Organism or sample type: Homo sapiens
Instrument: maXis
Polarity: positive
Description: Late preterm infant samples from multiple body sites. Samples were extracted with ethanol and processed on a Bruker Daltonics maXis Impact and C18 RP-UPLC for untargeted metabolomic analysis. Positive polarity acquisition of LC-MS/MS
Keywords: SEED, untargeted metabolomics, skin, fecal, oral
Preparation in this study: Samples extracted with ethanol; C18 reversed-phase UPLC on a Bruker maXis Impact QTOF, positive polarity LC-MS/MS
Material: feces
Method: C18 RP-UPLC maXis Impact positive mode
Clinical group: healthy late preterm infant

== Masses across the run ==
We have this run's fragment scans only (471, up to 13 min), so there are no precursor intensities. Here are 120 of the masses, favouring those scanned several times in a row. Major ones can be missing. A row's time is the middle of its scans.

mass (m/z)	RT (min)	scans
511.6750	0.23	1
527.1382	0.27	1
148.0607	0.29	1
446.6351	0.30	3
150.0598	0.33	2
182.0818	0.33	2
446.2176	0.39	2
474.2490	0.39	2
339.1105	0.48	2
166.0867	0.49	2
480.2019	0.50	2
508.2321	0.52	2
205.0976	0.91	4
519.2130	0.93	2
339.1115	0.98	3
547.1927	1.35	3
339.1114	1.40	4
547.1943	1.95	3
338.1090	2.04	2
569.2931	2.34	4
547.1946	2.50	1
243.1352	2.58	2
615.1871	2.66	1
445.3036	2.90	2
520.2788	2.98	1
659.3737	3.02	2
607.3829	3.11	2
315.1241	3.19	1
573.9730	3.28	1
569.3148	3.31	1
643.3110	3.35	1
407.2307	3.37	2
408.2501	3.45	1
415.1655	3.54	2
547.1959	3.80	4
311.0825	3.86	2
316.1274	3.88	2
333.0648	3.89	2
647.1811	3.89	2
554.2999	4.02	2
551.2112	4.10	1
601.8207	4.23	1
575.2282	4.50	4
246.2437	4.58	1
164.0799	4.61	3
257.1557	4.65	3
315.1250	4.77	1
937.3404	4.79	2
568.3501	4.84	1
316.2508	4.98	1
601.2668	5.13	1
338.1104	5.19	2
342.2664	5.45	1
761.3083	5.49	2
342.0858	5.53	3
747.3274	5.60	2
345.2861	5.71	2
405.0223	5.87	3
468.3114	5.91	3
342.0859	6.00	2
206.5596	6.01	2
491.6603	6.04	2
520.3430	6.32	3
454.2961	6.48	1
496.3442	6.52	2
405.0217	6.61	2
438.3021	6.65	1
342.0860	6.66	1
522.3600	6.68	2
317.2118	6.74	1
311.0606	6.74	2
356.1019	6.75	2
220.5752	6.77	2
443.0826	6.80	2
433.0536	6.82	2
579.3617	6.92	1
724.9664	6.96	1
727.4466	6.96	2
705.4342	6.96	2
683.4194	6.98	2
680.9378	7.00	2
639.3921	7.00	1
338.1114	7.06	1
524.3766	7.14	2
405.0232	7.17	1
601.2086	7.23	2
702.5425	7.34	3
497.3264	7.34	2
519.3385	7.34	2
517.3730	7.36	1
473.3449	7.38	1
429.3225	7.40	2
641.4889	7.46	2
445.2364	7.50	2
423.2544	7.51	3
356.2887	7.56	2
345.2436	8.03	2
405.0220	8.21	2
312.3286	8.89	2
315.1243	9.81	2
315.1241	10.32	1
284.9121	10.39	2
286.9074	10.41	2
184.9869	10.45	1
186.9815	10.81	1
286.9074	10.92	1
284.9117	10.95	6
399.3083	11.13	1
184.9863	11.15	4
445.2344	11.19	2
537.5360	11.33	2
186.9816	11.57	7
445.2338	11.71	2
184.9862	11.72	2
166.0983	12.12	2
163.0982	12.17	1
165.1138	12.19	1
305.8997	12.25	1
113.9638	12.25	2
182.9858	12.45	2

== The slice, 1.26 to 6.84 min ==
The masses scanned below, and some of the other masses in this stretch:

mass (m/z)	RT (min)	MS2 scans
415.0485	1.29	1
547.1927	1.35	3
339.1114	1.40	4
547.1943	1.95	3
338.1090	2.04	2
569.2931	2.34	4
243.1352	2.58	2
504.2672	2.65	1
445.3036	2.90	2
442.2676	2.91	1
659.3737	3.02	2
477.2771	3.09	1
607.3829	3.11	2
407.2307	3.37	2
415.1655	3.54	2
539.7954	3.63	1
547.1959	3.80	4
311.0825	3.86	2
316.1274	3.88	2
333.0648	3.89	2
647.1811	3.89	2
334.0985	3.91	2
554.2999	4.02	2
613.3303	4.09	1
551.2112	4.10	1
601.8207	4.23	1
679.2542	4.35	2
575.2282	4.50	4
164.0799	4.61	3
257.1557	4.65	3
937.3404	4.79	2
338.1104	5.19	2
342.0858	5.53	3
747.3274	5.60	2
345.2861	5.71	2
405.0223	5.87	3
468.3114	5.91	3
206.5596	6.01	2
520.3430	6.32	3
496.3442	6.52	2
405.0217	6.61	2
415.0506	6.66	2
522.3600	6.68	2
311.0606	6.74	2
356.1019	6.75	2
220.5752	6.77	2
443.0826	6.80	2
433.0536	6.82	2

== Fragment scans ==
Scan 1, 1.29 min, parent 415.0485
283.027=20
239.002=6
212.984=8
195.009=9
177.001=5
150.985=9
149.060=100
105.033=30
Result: Candidate ion formulas, none certain: C20H15O8S+, score 0.25.

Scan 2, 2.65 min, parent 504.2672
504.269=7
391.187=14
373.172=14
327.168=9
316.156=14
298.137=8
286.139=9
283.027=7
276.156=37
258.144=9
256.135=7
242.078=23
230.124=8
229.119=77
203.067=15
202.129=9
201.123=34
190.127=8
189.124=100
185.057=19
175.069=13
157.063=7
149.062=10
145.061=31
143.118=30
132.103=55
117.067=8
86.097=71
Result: Best ion formula, uncertain: C21H38N5O9+.
Structure candidates for C21H37N5O9 [M+H]+, most likely first: CCC(C)C(N)C(=O)NC(CC(=O)O)C(=O)NC(CC(C)C)C(=O)NCC(=O)NC(CO)C(=O)O 0.06; CCC(C)C(NC(=O)CNC(=O)C(CO)NC(=O)C(CCC(=O)O)NC(=O)C(N)C(C)C)C(=O)O (in silico) 0.04; not listed 0.90
Peaks: 504.269 precursor; 373.172 C15H25N4O7+; 316.156 C18H22NO4+; 298.137 C8H20N5O7+; 276.156 C11H22N3O5+; 256.135 C16H18NO2+; 242.078 C9H12N3O5+; 229.119 C10H17N2O4+; 203.067 C7H11N2O5+; 201.123 C9H17N2O3+; 189.124 C8H17N2O3+; 185.057 C7H9N2O4+; 145.061 C5H9N2O3+; 143.118 C7H15N2O+; 132.103 C6H14NO2+; 117.067 C4H9N2O2+; 86.097 C5H12N+

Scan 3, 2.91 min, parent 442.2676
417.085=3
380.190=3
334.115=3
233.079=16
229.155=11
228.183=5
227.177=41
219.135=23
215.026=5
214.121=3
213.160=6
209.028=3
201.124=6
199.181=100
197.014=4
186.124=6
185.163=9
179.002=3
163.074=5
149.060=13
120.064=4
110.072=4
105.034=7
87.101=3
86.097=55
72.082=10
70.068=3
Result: C20H36N5O6+; most likely C20H35N5O6 as [M+H]+. No structure assigned. A better scan would help confirm this.
Structure candidates for C20H35N5O6 [M+H]+, most likely first: CC(C)CC(NC(=O)C1CCCN1C(=O)C(NC(=O)C(N)CC(N)=O)C(C)C)C(=O)O (in silico) 0.06; CCC(C)C(NC(=O)C1CCCN1C(=O)C(NC(=O)C(N)CC(N)=O)C(C)C)C(=O)O (in silico) 0.05; not listed 0.89
Peaks: 233.079 C8H13N2O6+; 229.155 C11H21N2O3+; 227.177 C12H23N2O2+; 219.135 C9H19N2O4+; 213.160 C11H21N2O2+; 201.124 C9H17N2O3+; 199.181 C11H23N2O+; 186.124 C8H16N3O2+; 105.034 C7H5O+; 86.097 C5H12N+; 72.082 C4H10N+

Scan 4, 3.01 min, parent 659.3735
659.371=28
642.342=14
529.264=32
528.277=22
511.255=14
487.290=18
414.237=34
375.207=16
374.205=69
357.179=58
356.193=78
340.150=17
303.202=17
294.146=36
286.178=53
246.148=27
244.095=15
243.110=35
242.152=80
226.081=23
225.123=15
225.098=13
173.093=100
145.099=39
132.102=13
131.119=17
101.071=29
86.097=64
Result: Small ions: 101.071 C4H9N2O+, 86.097 C5H12N+.

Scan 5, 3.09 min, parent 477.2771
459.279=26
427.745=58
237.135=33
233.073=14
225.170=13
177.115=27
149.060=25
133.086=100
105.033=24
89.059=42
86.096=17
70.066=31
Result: Small ions: 89.059 C4H9O2+, 86.096 C5H12N+, 70.066 C4H8N+.

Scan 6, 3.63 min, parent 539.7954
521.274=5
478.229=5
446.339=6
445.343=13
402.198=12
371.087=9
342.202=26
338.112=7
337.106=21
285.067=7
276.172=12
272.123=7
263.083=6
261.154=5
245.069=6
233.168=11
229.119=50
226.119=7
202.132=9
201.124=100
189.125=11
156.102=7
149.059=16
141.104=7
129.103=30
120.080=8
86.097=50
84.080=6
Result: Small ions: 86.097 C5H12N+, 84.080 C5H10N+.

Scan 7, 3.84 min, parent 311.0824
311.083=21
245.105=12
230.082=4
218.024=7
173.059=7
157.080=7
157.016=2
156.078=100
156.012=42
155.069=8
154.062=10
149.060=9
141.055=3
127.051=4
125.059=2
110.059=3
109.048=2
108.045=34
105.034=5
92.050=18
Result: [M+H]+ of C12H14N4O4S, probably Sulfadimethoxine, COc1cc(NS(=O)(=O)c2ccc(N)cc2)nc(OC)n1. Class: Benzene and substituted derivatives.
Structure candidates for C12H14N4O4S [M+H]+, most likely first: Sulfadimethoxine, COc1cc(NS(=O)(=O)c2ccc(N)cc2)nc(OC)n1 0.79; sulphamoprine, COc1cc(OC)nc(NS(=O)(=O)c2ccc(N)cc2)n1 0.09; Sulfadoxine, COc1ncnc(NS(=O)(=O)c2ccc(N)cc2)c1OC 0.05; not listed 0.07
Peaks: 311.083 precursor; 245.105 C12H13N4O2+ loss of H2O2S; 218.024 C6H8N3O4S+ (*S(=O)(=O)Nc1cc(OC)nc(OC)n1); 156.078 C6H10N3O2+ (*Nc1cc(OC)nc(OC)n1); 156.012 C6H6NO2S+ (*S(=O)(=O)c1ccc(N)cc1); 154.062 C6H8N3O2+ (*Nc1cc(OC)nc(OC)n1); 108.045 C6H6NO+; 105.034 C7H5O+; 92.050 C6H6N+ (*c1ccc(N)cc1)

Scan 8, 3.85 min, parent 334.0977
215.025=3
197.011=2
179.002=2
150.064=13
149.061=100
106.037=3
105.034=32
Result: Unknown.

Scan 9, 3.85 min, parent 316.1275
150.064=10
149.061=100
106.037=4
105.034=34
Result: [M+H]+ of C18H18O5, probably Diethylene glycol dibenzoate, O=C(OCCOCCOC(=O)c1ccccc1)c1ccccc1. What was isolated is the M+1 isotope of that ion.

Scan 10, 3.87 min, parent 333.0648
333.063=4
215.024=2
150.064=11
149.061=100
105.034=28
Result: Elutes with scan 7, and the two masses fit one molecule, C12H14N4O4S, as [M+H]+ there and [M+Na]+ here. [M+Na]+ of C12H14N4O4S, probably Sulfadimethoxine, COc1cc(NS(=O)(=O)c2ccc(N)cc2)nc(OC)n1. Class: Benzene and substituted derivatives. Another ion of the same compound would help confirm this.
Peaks: 333.063 precursor; 105.034 C7H5O+

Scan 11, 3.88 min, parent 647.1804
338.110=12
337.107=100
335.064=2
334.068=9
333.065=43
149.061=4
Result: Candidate ion formulas, none certain: C27H35O18+, score 0.43.

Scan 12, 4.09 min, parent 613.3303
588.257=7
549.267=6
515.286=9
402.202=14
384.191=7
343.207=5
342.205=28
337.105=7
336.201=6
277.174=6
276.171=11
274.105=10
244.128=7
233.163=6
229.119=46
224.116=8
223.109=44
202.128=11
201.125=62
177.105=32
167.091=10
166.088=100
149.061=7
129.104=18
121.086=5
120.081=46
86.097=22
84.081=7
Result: Small ions: 86.097 C5H12N+, 84.081 C5H10N+.

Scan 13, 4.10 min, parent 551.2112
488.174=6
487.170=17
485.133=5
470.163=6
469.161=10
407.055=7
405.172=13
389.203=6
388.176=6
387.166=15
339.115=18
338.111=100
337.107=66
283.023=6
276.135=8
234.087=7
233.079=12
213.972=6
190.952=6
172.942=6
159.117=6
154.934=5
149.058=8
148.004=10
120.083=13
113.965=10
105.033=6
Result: Candidate ion formulas, none certain: C27H36KN4O4S+, score 0.46.

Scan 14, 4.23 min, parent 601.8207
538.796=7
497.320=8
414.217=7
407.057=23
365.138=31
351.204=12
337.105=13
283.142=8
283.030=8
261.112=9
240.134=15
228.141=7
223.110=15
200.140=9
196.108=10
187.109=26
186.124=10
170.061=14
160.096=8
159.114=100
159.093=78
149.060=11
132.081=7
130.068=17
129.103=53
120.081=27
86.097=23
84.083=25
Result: Small ions: 86.097 C5H12N+, 84.083 C5H10N+.

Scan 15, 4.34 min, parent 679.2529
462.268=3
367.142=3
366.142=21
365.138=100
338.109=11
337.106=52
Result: Candidate ion formulas, none certain: C33H43O15+, score 0.10.

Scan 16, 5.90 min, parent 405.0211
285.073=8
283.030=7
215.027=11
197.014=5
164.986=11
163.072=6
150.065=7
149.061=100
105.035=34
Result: Candidate ion formulas, none certain: C17H13N2O6S2+, score 0.10.

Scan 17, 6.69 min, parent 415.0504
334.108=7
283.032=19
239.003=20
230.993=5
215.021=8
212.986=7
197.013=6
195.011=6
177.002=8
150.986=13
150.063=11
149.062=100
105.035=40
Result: Candidate ion formulas, none certain: C18H17ClN2NaO4S+, score 0.12.

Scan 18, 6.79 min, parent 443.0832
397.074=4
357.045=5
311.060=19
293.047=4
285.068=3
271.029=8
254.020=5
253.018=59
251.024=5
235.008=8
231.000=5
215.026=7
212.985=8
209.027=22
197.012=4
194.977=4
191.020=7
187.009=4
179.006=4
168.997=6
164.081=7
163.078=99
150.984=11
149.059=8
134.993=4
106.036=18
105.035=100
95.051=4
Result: Candidate ion formulas, none certain: C22H20ClN2O4S+, score 0.08; C19H15N4O9+, score 0.08.

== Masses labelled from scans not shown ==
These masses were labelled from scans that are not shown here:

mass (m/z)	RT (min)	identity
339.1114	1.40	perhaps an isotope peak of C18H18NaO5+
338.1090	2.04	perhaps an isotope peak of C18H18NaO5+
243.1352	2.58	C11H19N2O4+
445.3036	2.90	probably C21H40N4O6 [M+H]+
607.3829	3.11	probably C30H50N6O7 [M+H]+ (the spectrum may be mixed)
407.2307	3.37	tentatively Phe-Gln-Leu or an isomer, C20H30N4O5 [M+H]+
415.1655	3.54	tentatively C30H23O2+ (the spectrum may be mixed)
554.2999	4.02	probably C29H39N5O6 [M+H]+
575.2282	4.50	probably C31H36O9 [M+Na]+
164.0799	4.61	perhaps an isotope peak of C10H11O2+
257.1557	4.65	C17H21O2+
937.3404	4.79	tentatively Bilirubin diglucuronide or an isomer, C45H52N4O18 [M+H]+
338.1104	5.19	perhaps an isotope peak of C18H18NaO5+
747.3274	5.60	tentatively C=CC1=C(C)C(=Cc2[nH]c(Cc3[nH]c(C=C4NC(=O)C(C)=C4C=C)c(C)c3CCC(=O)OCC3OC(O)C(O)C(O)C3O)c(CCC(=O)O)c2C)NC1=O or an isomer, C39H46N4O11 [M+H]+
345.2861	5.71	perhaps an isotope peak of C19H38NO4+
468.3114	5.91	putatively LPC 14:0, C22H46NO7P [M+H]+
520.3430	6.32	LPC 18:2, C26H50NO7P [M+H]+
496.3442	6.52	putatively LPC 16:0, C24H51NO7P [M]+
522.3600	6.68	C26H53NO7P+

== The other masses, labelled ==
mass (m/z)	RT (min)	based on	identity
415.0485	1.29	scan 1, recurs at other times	unassigned (perhaps background, or a peak's tail)
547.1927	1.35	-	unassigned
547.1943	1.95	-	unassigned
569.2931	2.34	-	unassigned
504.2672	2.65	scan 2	tentatively C21H38N5O9+
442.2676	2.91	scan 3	probably C20H35N5O6 [M+H]+
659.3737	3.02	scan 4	unassigned
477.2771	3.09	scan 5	unassigned
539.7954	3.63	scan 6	unassigned
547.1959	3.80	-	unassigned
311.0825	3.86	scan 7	likely Sulfadimethoxine, C12H14N4O4S [M+H]+, often an added standard
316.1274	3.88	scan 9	perhaps an isotope peak of C18H19O5+
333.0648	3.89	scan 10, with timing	probably [M+Na]+ of the molecule that gives 311.0825 (likely Sulfadimethoxine), often an added standard
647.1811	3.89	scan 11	unassigned
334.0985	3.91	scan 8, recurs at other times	unassigned (perhaps background, or a peak's tail)
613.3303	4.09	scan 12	unassigned
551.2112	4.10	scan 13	unassigned
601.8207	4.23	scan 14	unassigned
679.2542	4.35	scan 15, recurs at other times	unassigned (perhaps background, or a peak's tail)
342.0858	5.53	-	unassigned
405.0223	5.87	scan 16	unassigned
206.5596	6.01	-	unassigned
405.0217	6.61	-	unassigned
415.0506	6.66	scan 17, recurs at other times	unassigned (perhaps background, or a peak's tail)
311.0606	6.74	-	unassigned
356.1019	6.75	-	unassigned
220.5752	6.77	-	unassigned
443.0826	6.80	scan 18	unassigned
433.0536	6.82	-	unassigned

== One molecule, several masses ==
- At 3.86 min, 2 masses probably come from one molecule, likely Sulfadimethoxine (C12H14N4O4S), often an added standard: 311.0825 [M+H]+ and 333.0648 [M+Na]+.